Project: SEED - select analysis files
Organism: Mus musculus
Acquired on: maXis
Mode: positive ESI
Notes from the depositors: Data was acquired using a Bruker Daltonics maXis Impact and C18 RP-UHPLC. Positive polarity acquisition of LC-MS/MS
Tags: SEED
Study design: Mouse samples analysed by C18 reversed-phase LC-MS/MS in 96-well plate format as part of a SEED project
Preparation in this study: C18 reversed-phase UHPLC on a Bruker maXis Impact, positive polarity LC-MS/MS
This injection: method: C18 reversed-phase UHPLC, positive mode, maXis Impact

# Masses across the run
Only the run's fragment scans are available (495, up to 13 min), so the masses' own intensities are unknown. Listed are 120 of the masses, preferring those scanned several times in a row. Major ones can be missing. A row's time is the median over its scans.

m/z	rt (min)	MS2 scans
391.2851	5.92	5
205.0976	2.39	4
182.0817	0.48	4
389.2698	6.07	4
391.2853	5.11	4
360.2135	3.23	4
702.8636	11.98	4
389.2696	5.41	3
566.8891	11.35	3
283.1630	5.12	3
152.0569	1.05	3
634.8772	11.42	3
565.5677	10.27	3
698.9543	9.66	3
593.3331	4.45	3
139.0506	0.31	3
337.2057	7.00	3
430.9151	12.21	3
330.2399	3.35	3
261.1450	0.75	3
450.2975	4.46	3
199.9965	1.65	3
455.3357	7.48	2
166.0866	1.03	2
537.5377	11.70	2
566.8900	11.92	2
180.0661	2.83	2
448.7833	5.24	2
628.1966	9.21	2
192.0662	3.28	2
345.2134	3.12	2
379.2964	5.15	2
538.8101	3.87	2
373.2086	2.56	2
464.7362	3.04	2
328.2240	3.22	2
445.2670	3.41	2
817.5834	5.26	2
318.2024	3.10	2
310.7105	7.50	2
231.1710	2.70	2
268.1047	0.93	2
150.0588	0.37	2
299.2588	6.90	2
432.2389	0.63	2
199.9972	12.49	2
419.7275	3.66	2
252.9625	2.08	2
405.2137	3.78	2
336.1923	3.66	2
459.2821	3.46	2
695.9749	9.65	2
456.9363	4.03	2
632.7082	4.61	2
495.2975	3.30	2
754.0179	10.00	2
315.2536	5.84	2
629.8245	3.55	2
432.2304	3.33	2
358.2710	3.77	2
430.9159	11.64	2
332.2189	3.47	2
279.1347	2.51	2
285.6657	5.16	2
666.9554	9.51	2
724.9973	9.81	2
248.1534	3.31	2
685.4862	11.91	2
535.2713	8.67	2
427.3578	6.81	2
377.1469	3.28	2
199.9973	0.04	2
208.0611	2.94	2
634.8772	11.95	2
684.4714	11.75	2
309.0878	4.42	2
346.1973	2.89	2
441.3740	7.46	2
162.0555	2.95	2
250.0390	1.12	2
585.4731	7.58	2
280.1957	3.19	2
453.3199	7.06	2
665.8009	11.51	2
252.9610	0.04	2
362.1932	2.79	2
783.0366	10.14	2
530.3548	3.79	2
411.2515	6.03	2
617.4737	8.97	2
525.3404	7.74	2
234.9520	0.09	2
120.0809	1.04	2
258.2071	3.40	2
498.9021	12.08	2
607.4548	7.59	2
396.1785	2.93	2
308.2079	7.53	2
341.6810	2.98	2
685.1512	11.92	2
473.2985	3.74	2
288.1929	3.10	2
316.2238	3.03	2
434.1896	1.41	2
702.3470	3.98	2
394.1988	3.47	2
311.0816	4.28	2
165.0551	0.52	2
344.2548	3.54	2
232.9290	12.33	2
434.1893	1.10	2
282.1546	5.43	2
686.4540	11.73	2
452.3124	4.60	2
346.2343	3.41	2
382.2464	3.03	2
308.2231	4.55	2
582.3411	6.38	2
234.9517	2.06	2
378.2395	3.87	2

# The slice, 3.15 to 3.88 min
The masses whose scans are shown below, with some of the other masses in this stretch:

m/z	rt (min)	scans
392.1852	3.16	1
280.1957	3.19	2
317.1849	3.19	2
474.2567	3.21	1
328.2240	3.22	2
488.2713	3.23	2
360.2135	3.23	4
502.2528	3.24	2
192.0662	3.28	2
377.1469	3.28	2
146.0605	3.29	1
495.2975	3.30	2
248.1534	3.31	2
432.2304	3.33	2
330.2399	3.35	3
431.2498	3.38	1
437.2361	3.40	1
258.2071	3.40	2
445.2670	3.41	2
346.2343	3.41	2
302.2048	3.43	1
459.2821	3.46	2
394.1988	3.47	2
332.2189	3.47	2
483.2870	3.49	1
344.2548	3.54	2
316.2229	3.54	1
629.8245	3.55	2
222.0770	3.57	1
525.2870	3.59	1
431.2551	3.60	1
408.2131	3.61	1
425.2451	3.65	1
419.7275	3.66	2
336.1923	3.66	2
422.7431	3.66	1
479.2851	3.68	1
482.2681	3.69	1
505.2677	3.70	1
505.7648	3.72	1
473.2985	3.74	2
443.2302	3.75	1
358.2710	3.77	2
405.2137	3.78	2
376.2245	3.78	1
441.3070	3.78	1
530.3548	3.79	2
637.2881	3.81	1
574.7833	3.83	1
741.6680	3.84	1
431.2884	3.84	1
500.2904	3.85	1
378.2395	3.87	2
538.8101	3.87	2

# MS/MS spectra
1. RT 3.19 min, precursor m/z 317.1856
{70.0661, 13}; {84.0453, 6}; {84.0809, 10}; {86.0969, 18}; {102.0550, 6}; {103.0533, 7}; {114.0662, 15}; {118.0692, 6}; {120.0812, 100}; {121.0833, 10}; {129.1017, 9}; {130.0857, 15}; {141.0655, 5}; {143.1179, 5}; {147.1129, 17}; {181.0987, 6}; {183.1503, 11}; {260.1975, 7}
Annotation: Formula candidates: C18H25N2O3+ 0.11. By mass alone: 147.1129 C6H15N2O2+, 114.0662 C4H8N3O+, 102.0550 C4H8NO2+, 86.0969 C5H12N+, 84.0809 C5H10N+, 84.0453 C4H6NO+.

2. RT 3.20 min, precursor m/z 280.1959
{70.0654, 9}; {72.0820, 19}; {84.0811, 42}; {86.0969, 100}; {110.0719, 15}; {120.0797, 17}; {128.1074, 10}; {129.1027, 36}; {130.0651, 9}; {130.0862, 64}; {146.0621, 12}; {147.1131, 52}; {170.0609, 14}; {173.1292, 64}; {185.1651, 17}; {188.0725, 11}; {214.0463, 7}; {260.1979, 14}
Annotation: By mass alone: 86.0969 C5H12N+, 70.0654 C4H8N+.

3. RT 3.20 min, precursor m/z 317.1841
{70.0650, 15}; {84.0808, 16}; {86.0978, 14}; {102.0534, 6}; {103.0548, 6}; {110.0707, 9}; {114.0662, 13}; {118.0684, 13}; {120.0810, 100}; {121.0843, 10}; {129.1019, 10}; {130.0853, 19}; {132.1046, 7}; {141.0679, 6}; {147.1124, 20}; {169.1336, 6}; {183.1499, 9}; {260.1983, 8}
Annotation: By mass alone: 147.1124 C6H15N2O2+, 114.0662 C4H8N3O+, 103.0548 C8H7+, 84.0808 C5H10N+, 70.0650 C4H8N+.

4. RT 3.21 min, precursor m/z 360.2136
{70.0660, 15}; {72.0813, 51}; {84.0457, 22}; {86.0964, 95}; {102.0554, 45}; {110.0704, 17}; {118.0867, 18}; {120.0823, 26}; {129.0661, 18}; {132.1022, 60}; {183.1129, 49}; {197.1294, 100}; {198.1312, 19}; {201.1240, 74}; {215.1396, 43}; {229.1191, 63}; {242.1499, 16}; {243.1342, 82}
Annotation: C16H30N3O6+; most likely C16H29N3O6 as [M+H]+. No structure assigned. Estimated probability 0.98.
Peak assignments: 243.1342 = C11H19N2O4+ (C5H11NO2 lost); 242.1499 = C11H20N3O3+ (C5H10O3 lost); 229.1191 = C10H17N2O4+ (C6H13NO2 lost); 215.1396 = C10H19N2O3+ (C6H11NO3 lost); 201.1240 = C9H17N2O3+ (C7H13NO3 lost); 197.1294 = C10H17N2O2+ (C6H13NO4 lost); 183.1129 = C9H15N2O2+ (C7H15NO4 lost); 132.1022 = C6H14NO2+; 129.0661 = C5H9N2O2+; 118.0867 = C5H12NO2+; 102.0554 = C4H8NO2+; 86.0964 = C5H12N+; 72.0813 = C4H10N+; 70.0660 = C4H8N+
Possible structures for C16H29N3O6 [M+H]+ (probability): Val-Glu-Leu, CC(C)CC(NC(=O)C(CCC(=O)O)NC(=O)C(N)C(C)C)C(=O)O (0.11); Glu-Leu-Val, CC(C)CC(NC(=O)C(N)CCC(=O)O)C(=O)NC(C(=O)O)C(C)C (0.06); Val-Glu-Ile, CCC(C)C(NC(=O)C(CCC(=O)O)NC(=O)C(N)C(C)C)C(=O)O (0.06); Glu-Val-Leu, CC(C)CC(NC(=O)C(NC(=O)C(N)CCC(=O)O)C(C)C)C(=O)O (0.04); Glu-Ile-Val, CCC(C)C(NC(=O)C(N)CCC(=O)O)C(=O)NC(C(=O)O)C(C)C (0.03); not listed (0.70)

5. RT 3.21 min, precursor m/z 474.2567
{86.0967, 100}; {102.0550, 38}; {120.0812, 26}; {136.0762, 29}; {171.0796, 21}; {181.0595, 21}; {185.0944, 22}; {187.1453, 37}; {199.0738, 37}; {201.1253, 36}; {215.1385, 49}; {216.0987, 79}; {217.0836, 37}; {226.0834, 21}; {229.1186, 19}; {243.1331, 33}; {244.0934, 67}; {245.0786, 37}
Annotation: C20H36N5O8+; most likely C20H35N5O8 as [M+H]+. No structure assigned. Estimated probability 0.94.
Peak assignments: 244.0934 = C9H14N3O5+; 243.1331 = C9H17N5O3+•; 229.1186 = C10H17N2O4+; 226.0834 = C9H12N3O4+; 216.0987 = C8H14N3O4+; 199.0738 = C11H9N3O+•; 187.1453 = C9H19N2O2+; 185.0944 = C11H11N3+•; 171.0796 = C10H9N3+•; 136.0762 = C8H10NO+; 102.0550 = C4H8NO2+; 86.0967 = C5H12N+
Possible structures for C20H35N5O8 [M+H]+ (probability): CC(C)CC(NC(=O)C(CCC(=O)O)NC(=O)C(N)CC(N)=O)C(=O)NC(C(=O)O)C(C)C (in silico) (0.07); CCC(C)C(NC(=O)C(CCC(=O)O)NC(=O)C(N)CC(N)=O)C(=O)NC(C(=O)O)C(C)C (in silico) (0.04); not listed (0.89)

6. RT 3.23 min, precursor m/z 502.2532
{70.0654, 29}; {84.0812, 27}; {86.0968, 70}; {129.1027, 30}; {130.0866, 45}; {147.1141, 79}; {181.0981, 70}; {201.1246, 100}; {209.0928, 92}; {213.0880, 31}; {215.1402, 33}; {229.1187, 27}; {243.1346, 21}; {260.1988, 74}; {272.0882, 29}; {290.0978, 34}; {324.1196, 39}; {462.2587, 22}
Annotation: Best ion formula, uncertain: C21H36N5O9+. This spectrum alone may not be enough to confirm it. Estimated probability 0.63.
Peak assignments: 324.1196 = C14H18N3O6+ (C7H18N2O3 lost); 290.0978 = C10H16N3O7+; 272.0882 = C10H14N3O6+; 243.1346 = C11H19N2O4+; 229.1187 = C10H17N2O4+; 215.1402 = C10H19N2O3+; 213.0880 = C9H13N2O4+; 209.0928 = C10H13N2O3+; 201.1246 = C9H17N2O3+; 181.0981 = C9H13N2O2+; 147.1141 = C6H15N2O2+; 130.0866 = C6H12NO2+; 129.1027 = C6H13N2O+; 86.0968 = C5H12N+; 84.0812 = C5H10N+; 70.0654 = C4H8N+

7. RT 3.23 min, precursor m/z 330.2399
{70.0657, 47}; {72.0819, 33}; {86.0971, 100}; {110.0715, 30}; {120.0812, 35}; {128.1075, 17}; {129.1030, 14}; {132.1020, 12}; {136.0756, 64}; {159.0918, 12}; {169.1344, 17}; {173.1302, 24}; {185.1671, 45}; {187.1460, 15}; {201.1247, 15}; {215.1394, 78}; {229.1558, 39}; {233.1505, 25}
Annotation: C16H32N3O4+; most likely C16H31N3O4 as [M+H]+. No structure assigned. This scan alone may not settle the call. Estimated probability 0.73.
Peak assignments: 233.1505 = C10H21N2O4+ (C6H11N lost); 229.1558 = C11H21N2O3+ (C5H11NO lost); 215.1394 = C10H19N2O3+ (C6H13NO lost); 201.1247 = C9H17N2O3+ (C7H15NO lost); 169.1344 = C9H17N2O+ (C7H15NO3 lost); 159.0918 = C10H11N2+; 136.0756 = C8H10NO+; 132.1020 = C6H14NO2+ (C10H18N2O2 lost); 129.1030 = C6H13N2O+; 128.1075 = C7H14NO+; 110.0715 = C5H8N3+; 86.0971 = C5H12N+; 72.0819 = C4H10N+; 70.0657 = C4H8N+

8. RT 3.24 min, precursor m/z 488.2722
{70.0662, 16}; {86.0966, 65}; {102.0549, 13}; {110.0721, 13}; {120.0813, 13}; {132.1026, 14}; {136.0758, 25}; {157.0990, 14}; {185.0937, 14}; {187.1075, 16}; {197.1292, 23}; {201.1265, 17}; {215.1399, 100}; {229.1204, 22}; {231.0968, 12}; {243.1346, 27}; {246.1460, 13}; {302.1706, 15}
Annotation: Best ion formula, uncertain: C21H38N5O8+. Estimated probability 0.69.
Peak assignments: 302.1706 = C13H24N3O5+ (C8H14N2O3 lost); 246.1460 = C10H20N3O4+; 243.1346 = C11H19N2O4+; 231.0968 = C7H13N5O4+•; 229.1204 = C13H15N3O+•; 215.1399 = C10H19N2O3+; 201.1265 = C12H15N3+•; 197.1292 = C10H17N2O2+; 187.1075 = C8H15N2O3+; 136.0758 = C8H10NO+; 132.1026 = C6H14NO2+; 110.0721 = C5H8N3+; 102.0549 = C4H8NO2+; 86.0966 = C5H12N+; 70.0662 = C4H8N+

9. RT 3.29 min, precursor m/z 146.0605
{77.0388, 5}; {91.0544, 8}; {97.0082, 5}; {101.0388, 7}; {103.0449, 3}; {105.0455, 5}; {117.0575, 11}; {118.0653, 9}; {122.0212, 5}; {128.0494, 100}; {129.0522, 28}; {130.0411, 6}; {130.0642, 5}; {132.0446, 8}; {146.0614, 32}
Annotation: Composition C9H8NO+; not identified further. Possibly formed in the source. Estimated probability 1.00.
Peak assignments: 146.0614 = C9H8NO+ (precursor); 132.0446 = C8H6NO+ (CH2 lost); 128.0494 = C9H6N+ (H2O lost); 118.0653 = C8H8N+ (CO lost); 117.0575 = C8H7N+•; 101.0388 = C8H5+ (CH3NO lost); 91.0544 = C7H7+ (C2HNO lost); 77.0388 = C6H5+ (C3H3NO lost)

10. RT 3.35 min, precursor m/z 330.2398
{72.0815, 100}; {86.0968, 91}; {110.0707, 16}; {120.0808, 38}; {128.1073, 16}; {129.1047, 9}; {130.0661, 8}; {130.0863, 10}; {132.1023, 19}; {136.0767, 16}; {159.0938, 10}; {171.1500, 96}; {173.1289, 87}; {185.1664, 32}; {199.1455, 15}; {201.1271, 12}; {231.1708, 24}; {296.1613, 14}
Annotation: C16H32N3O4+; most likely C16H31N3O4 as [M+H]+. No structure assigned. Estimated probability 0.97.
Peak assignments: 231.1708 = C11H23N2O3+ (C5H9NO lost); 201.1271 = C14H17O+; 199.1455 = C10H19N2O2+ (C6H13NO2 lost); 173.1289 = C8H17N2O2+ (C8H15NO2 lost); 171.1500 = C9H19N2O+ (C7H13NO3 lost); 136.0767 = C8H10NO+; 132.1023 = C6H14NO2+ (C10H18N2O2 lost); 130.0863 = C6H12NO2+; 130.0661 = C9H8N+; 128.1073 = C7H14NO+; 110.0707 = C5H8N3+; 86.0968 = C5H12N+; 72.0815 = C4H10N+

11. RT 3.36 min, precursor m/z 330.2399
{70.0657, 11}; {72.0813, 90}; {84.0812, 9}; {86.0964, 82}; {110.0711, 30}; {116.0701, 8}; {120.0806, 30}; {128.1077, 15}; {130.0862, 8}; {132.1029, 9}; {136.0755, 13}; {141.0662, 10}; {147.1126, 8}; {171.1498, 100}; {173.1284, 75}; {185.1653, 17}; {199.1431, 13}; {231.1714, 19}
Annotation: C16H32N3O4+; most likely C16H31N3O4 as [M+H]+. No structure assigned. Estimated probability 0.97.
Peak assignments: 231.1714 = C11H23N2O3+ (C5H9NO lost); 185.1653 = C10H21N2O+ (C6H11NO3 lost); 173.1284 = C8H17N2O2+ (C8H15NO2 lost); 171.1498 = C9H19N2O+ (C7H13NO3 lost); 147.1126 = C6H15N2O2+ (C10H17NO2 lost); 141.0662 = C6H9N2O2+ (C10H23NO2 lost); 136.0755 = C8H10NO+; 132.1029 = C6H14NO2+ (C10H18N2O2 lost); 130.0862 = C6H12NO2+; 128.1077 = C7H14NO+; 116.0701 = C5H10NO2+; 110.0711 = C5H8N3+; 86.0964 = C5H12N+; 84.0812 = C5H10N+; 72.0813 = C4H10N+; 70.0657 = C4H8N+

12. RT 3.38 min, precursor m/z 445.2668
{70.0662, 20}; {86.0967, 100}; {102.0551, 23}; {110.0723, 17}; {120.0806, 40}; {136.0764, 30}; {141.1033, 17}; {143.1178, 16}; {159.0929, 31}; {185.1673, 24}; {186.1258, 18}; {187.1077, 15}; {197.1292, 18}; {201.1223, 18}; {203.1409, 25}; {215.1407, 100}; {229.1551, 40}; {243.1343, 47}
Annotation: C20H37N4O7+; most likely C20H36N4O7 as [M+H]+. No structure assigned. Estimated probability 0.82.
Peak assignments: 243.1343 = C11H19N2O4+; 229.1551 = C11H21N2O3+; 197.1292 = C10H17N2O2+; 187.1077 = C8H15N2O3+; 159.0929 = C10H11N2+; 143.1178 = C7H15N2O+; 141.1033 = C7H13N2O+; 136.0764 = C8H10NO+; 110.0723 = C5H8N3+; 102.0551 = C4H8NO2+; 86.0967 = C5H12N+; 70.0662 = C4H8N+

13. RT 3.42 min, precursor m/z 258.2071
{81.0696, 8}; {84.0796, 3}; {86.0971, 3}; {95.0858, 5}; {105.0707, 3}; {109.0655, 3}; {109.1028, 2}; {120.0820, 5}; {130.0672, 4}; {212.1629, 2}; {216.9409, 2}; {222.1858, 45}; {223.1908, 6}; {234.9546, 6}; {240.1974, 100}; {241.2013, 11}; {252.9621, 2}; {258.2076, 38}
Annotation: C14H28NO3+; most likely C14H27NO3 as [M+H]+. No structure assigned. Estimated probability 0.92.
Peak assignments: 258.2076 = C14H28NO3+ (precursor); 240.1974 = C14H26NO2+ (H2O lost); 222.1858 = C14H24NO+ (2 H2O lost); 95.0858 = C7H11+ (C7H17NO3 lost); 81.0696 = C6H9+ (C8H19NO3 lost)
Possible structures for C14H27NO3 [M+H]+ (probability): CC1NC(CCCCCCCC(=O)O)CCC1O (0.21); not listed (0.79)

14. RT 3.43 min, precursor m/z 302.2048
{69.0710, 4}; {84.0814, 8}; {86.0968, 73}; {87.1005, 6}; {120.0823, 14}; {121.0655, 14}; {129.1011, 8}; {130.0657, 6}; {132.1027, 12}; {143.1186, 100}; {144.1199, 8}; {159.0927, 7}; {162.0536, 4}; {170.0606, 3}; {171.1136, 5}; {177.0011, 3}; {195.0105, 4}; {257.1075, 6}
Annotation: By mass alone: 132.1027 C6H14NO2+, 86.0968 C5H12N+, 84.0814 C5H10N+.

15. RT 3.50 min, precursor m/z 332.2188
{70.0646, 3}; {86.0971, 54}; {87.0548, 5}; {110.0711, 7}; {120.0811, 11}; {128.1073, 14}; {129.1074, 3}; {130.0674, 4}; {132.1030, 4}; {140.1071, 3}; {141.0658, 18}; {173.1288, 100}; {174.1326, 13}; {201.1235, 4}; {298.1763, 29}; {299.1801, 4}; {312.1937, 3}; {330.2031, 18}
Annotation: C15H30N3O5+; most likely C15H29N3O5 as [M+H]+. No structure assigned. Estimated probability 0.91.
Peak assignments: 298.1763 = C14H24N3O4+; 173.1288 = C8H17N2O2+ (C7H13NO3 lost); 141.0658 = C6H9N2O2+ (C9H21NO3 lost); 128.1073 = C7H14NO+; 110.0711 = C5H8N3+; 87.0548 = C3H7N2O+; 86.0971 = C5H12N+
Possible structures for C15H29N3O5 [M+H]+ (probability): Ser-Leu-Leu, CC(C)CC(NC(=O)C(CC(C)C)NC(=O)C(N)CO)C(=O)O (0.08); Ser-Leu-Ile, CCC(C)C(NC(=O)C(CC(C)C)NC(=O)C(N)CO)C(=O)O (0.05); Ser-Ile-Ile, CCC(C)C(NC(=O)C(NC(=O)C(N)CO)C(C)CC)C(=O)O (0.05); Ser-Ile-Leu, CCC(C)C(NC(=O)C(N)CO)C(=O)NC(CC(C)C)C(=O)O (0.04); not listed (0.78)

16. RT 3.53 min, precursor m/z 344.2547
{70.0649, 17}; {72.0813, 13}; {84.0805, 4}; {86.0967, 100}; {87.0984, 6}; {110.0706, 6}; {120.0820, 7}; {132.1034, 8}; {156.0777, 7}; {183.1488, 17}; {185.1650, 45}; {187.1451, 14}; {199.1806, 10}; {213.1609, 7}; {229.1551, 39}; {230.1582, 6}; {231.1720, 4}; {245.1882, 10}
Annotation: C17H34N3O4+; most likely C17H33N3O4 as [M+H]+. No structure assigned. Estimated probability 0.97. Likely class: Polypeptides.
Peak assignments: 245.1882 = C15H23N3+•; 229.1551 = C11H21N2O3+ (C6H13NO lost); 213.1609 = C11H21N2O2+ (C6H13NO2 lost); 199.1806 = C11H23N2O+ (C6H11NO3 lost); 187.1451 = C9H19N2O2+ (C8H15NO2 lost); 185.1650 = C10H21N2O+ (C7H13NO3 lost); 183.1488 = C10H19N2O+ (C7H15NO3 lost); 156.0777 = C6H10N3O2+ (C11H24O2 lost); 110.0706 = C5H8N3+; 86.0967 = C5H12N+; 84.0805 = C5H10N+; 72.0813 = C4H10N+; 70.0649 = C4H8N+

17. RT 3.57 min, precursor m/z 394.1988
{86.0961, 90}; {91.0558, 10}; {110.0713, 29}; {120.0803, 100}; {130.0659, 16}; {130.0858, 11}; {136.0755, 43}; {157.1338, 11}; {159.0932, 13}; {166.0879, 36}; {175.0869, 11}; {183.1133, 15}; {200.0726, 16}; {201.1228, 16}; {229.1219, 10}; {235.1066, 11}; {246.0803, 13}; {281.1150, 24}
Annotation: C19H28N3O6+; most likely C19H27N3O6 as [M+H]+. No structure assigned. Estimated probability 0.97.
Peak assignments: 281.1150 = C13H17N2O5+ (C6H11NO lost); 246.0803 = C16H10N2O+•; 229.1219 = C15H17O2+ (C4H11N3O4 lost); 201.1228 = C9H17N2O3+ (C10H11NO3 lost); 183.1133 = C9H15N2O2+; 175.0869 = C10H11N2O+; 157.1338 = C8H17N2O+; 136.0755 = C8H10NO+; 130.0858 = C6H12NO2+; 130.0659 = C9H8N+; 110.0713 = C5H8N3+; 86.0961 = C5H12N+
Possible structures for C19H27N3O6 [M+H]+ (probability): Leu-Asp-Phe, CC(C)CC(N)C(=O)NC(CC(=O)O)C(=O)NC(Cc1ccccc1)C(=O)O (0.43); Ile-Asp-Phe, CCC(C)C(N)C(=O)NC(CC(=O)O)C(=O)NC(Cc1ccccc1)C(=O)O (0.06); Asp-Leu-Phe, CC(C)CC(NC(=O)C(N)CC(=O)O)C(=O)NC(Cc1ccccc1)C(=O)O (0.03); Leu-Phe-Asp, CC(C)CC(N)C(=O)NC(Cc1ccccc1)C(=O)NC(CC(=O)O)C(=O)O (0.03); not listed (0.45)

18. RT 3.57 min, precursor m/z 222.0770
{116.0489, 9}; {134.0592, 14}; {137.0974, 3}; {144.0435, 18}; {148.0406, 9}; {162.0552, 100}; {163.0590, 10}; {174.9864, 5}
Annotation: C11H12NO4+; most likely C11H11NO4 as [M+H]+. No structure assigned. This scan alone may not settle the call. Estimated probability 0.92.
Peak assignments: 162.0552 = C9H8NO2+ (C2H4O2 lost); 148.0406 = C8H6NO2+ (C3H6O2 lost); 116.0489 = C8H6N+ (C3H6O4 lost)
Possible structures for C11H11NO4 [M+H]+ (probability): 3,5-dihydroxy-3-(2-oxopropyl)-1H-indol-2-one, CC(=O)CC1(O)C(=O)Nc2ccc(O)cc21 (0.19); Methyl 5-hydroxyoxindole-3-acetate, COC(=O)CC1C(=O)Nc2ccc(O)cc21 (0.14); (7-hydroxy-2-oxo-3,4-dihydro-1H-quinolin-3-yl) acetate, CC(=O)OC1Cc2ccc(O)cc2NC1=O (0.03); not listed (0.64)

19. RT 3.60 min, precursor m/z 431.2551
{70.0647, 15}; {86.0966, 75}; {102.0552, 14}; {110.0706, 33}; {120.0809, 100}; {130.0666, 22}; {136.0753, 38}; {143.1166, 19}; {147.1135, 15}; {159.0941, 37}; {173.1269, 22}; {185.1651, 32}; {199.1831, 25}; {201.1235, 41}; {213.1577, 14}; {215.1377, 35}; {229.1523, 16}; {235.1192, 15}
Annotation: By mass alone: 147.1135 C6H15N2O2+, 102.0552 C4H8NO2+, 86.0966 C5H12N+, 70.0647 C4H8N+.

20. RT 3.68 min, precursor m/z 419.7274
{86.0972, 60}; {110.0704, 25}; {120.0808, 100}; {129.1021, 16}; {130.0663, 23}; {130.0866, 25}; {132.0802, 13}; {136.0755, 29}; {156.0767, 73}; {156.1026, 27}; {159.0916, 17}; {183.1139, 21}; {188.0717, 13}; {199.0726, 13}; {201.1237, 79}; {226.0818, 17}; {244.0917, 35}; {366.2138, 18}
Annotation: By mass alone: 159.0916 C10H11N2+, 156.1026 C8H14NO2+, 156.0767 C6H10N3O2+, 130.0866 C6H12NO2+, 86.0972 C5H12N+.

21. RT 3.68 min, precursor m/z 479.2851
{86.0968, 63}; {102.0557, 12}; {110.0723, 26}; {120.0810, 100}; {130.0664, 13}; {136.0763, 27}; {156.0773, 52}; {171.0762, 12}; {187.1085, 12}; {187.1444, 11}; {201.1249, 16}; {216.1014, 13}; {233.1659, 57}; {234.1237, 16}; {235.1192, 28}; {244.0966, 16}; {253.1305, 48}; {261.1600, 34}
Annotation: Best ion formula, uncertain: C24H39N4O6+. Estimated probability 0.66.
Peak assignments: 261.1600 = C15H21N2O2+; 253.1305 = C11H17N4O3+; 244.0966 = C14H14NO3+; 234.1237 = C12H16N3O2+; 233.1659 = C14H21N2O+; 187.1444 = C9H19N2O2+; 187.1085 = C8H15N2O3+; 171.0762 = C7H11N2O3+; 156.0773 = C6H10N3O2+; 136.0763 = C8H10NO+; 130.0664 = C9H8N+; 110.0723 = C5H8N3+; 102.0557 = C4H8NO2+; 86.0968 = C5H12N+

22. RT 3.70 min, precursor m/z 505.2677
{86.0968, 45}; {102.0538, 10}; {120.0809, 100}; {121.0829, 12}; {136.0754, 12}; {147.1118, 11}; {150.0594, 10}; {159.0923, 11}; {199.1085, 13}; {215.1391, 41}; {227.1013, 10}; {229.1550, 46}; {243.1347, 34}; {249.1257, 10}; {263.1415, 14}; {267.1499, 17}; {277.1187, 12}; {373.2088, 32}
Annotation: Best ion formula, uncertain: C25H37N4O7+. This spectrum alone may not be enough to confirm it. Estimated probability 0.53.
Peak assignments: 373.2088 = C16H29N4O6+ (C9H8O lost); 277.1187 = C14H17N2O4+; 267.1499 = C17H19N2O+; 263.1415 = C17H17N3+•; 249.1257 = C16H15N3+•; 243.1347 = C11H19N2O4+; 229.1550 = C11H21N2O3+; 215.1391 = C10H19N2O3+; 199.1085 = C9H15N2O3+; 159.0923 = C10H11N2+; 136.0754 = C8H10NO+; 86.0968 = C5H12N+

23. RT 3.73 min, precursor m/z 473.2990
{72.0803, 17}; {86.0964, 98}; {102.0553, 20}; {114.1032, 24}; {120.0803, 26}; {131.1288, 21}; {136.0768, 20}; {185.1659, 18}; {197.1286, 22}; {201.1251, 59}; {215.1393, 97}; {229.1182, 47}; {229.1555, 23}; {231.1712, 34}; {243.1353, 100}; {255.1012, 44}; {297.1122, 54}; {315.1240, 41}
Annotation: C22H41N4O7+; most likely C22H40N4O7 as [M+H]+. No structure assigned. Estimated probability 0.93.
Peak assignments: 255.1012 = C16H15O3+; 243.1353 = C11H19N2O4+; 231.1712 = C11H23N2O3+; 229.1555 = C11H21N2O3+; 229.1182 = C10H17N2O4+; 215.1393 = C10H19N2O3+; 197.1286 = C10H17N2O2+; 185.1659 = C10H21N2O+; 136.0768 = C8H10NO+; 131.1288 = C5H15N4+; 114.1032 = C5H12N3+; 102.0553 = C4H8NO2+; 86.0964 = C5H12N+; 72.0803 = C4H10N+

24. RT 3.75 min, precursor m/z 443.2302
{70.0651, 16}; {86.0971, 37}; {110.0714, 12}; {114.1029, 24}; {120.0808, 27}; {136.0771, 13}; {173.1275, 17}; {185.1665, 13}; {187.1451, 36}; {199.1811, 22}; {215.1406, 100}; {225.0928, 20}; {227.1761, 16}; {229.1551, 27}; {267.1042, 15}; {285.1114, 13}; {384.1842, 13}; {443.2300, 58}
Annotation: By mass alone: 114.1029 C5H12N3+, 110.0714 C5H8N3+, 86.0971 C5H12N+, 70.0651 C4H8N+.

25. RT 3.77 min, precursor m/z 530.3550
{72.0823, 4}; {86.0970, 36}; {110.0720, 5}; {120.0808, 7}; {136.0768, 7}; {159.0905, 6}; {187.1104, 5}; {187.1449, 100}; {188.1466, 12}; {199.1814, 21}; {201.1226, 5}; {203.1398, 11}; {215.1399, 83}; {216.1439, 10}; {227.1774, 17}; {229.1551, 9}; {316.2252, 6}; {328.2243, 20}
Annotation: C25H48N5O7+; most likely C25H47N5O7 as [M+H]+. No structure assigned. Estimated probability 0.98.
Peak assignments: 328.2243 = C16H30N3O4+; 229.1551 = C11H21N2O3+; 215.1399 = C10H19N2O3+; 203.1398 = C9H19N2O3+; 199.1814 = C11H23N2O+; 187.1449 = C9H19N2O2+; 136.0768 = C8H10NO+; 110.0720 = C5H8N3+; 86.0970 = C5H12N+

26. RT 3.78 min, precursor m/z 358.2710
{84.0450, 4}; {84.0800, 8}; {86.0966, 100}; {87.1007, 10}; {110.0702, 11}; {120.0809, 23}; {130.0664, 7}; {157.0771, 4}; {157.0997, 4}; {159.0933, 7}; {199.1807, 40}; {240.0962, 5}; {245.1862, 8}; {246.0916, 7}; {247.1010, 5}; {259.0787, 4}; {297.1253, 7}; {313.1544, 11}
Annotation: C18H36N3O4+; most likely C18H35N3O4 as [M+H]+. No structure assigned. Estimated probability 0.94.
Peak assignments: 245.1862 = C12H25N2O3+ (C6H11NO lost); 199.1807 = C11H23N2O+ (C7H13NO3 lost); 157.0771 = C10H9N2+; 130.0664 = C9H8N+; 86.0966 = C5H12N+; 84.0800 = C5H10N+; 84.0450 = C4H6NO+

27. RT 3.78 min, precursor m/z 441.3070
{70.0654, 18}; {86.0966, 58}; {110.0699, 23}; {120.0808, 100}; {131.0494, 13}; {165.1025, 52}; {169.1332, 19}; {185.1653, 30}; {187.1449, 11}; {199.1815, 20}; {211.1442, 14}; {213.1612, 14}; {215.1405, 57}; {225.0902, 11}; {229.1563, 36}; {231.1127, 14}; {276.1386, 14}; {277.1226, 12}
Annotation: Best ion formula, uncertain: C22H41N4O5+. Estimated probability 0.58.
Peak assignments: 231.1127 = C13H15N2O2+; 229.1563 = C11H21N2O3+; 225.0902 = C13H11N3O+•; 215.1405 = C10H19N2O3+; 213.1612 = C11H21N2O2+; 211.1442 = C11H19N2O2+; 199.1815 = C11H23N2O+; 187.1449 = C9H19N2O2+; 185.1653 = C10H21N2O+; 169.1332 = C9H17N2O+; 165.1025 = C9H13N2O+; 131.0494 = C9H7O+; 86.0966 = C5H12N+; 70.0654 = C4H8N+

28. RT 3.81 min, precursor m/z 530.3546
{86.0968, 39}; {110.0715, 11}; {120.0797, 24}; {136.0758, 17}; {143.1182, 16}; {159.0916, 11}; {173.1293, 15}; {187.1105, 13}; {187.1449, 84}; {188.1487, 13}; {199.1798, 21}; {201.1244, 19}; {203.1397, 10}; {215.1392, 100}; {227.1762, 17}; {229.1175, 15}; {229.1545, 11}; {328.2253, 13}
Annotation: C25H48N5O7+; most likely C25H47N5O7 as [M+H]+. No structure assigned. Estimated probability 0.94.
Peak assignments: 229.1545 = C11H21N2O3+; 229.1175 = C8H15N5O3+•; 227.1762 = C12H23N2O2+; 215.1392 = C10H19N2O3+; 203.1397 = C9H19N2O3+; 201.1244 = C9H17N2O3+; 187.1449 = C9H19N2O2+; 187.1105 = C11H13N3+•; 173.1293 = C8H17N2O2+; 159.0916 = C10H11N2+; 143.1182 = C7H15N2O+; 136.0758 = C8H10NO+; 110.0715 = C5H8N3+; 86.0968 = C5H12N+

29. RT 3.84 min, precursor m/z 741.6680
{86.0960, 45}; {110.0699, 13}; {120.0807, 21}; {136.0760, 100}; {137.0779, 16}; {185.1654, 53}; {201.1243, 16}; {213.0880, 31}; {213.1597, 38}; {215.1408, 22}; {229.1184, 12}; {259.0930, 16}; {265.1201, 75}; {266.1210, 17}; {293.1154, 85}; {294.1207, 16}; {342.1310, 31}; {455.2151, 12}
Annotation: By mass alone: 136.0760 C8H10NO+, 86.0960 C5H12N+.

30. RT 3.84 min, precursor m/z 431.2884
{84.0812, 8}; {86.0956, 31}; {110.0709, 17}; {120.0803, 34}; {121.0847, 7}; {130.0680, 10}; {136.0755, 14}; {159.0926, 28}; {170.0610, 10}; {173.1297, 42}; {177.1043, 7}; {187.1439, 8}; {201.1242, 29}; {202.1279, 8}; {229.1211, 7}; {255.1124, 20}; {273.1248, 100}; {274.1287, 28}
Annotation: C20H39N4O6+; most likely C20H38N4O6 as [M+H]+. No structure assigned.

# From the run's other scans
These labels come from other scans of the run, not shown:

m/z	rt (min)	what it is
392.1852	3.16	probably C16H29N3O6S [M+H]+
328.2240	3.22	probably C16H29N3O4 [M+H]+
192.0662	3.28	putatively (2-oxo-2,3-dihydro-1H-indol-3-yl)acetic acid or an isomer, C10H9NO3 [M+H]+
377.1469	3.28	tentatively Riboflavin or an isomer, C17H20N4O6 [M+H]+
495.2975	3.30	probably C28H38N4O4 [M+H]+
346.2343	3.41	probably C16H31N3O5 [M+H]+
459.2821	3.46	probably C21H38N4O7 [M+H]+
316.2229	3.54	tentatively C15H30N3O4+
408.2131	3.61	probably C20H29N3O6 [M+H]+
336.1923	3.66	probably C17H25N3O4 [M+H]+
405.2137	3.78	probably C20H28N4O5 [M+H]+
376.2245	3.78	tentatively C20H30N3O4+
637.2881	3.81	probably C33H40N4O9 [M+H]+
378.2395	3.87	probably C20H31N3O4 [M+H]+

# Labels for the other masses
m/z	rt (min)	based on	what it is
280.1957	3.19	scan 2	unassigned
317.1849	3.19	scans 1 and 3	unassigned
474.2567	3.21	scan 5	probably C20H35N5O8 [M+H]+
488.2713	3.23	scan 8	tentatively C21H38N5O8+
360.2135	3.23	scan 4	probably C16H29N3O6 [M+H]+
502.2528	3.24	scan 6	tentatively C21H36N5O9+
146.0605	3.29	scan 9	C9H8NO+
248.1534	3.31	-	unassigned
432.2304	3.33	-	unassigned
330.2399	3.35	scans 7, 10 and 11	probably C16H31N3O4 [M+H]+
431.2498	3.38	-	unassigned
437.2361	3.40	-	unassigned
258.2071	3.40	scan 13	probably C14H27NO3 [M+H]+
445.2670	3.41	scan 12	probably C20H36N4O7 [M+H]+
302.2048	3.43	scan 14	unassigned
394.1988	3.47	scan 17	probably C19H27N3O6 [M+H]+
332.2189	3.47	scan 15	probably C15H29N3O5 [M+H]+
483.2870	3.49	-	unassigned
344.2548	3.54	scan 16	probably C17H33N3O4 [M+H]+
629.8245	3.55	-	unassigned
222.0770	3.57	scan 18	probably C11H11NO4 [M+H]+
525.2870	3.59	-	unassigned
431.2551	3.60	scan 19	unassigned
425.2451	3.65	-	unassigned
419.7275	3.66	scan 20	unassigned
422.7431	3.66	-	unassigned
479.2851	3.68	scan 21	tentatively C24H39N4O6+
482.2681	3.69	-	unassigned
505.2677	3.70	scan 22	tentatively C25H37N4O7+
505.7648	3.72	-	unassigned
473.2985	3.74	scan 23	probably C22H40N4O7 [M+H]+
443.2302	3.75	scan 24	unassigned
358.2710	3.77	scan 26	probably C18H35N3O4 [M+H]+
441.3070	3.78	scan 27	tentatively C22H41N4O5+
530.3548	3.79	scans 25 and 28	probably C25H47N5O7 [M+H]+
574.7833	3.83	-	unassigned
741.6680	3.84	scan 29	unassigned
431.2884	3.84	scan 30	probably C20H38N4O6 [M+H]+
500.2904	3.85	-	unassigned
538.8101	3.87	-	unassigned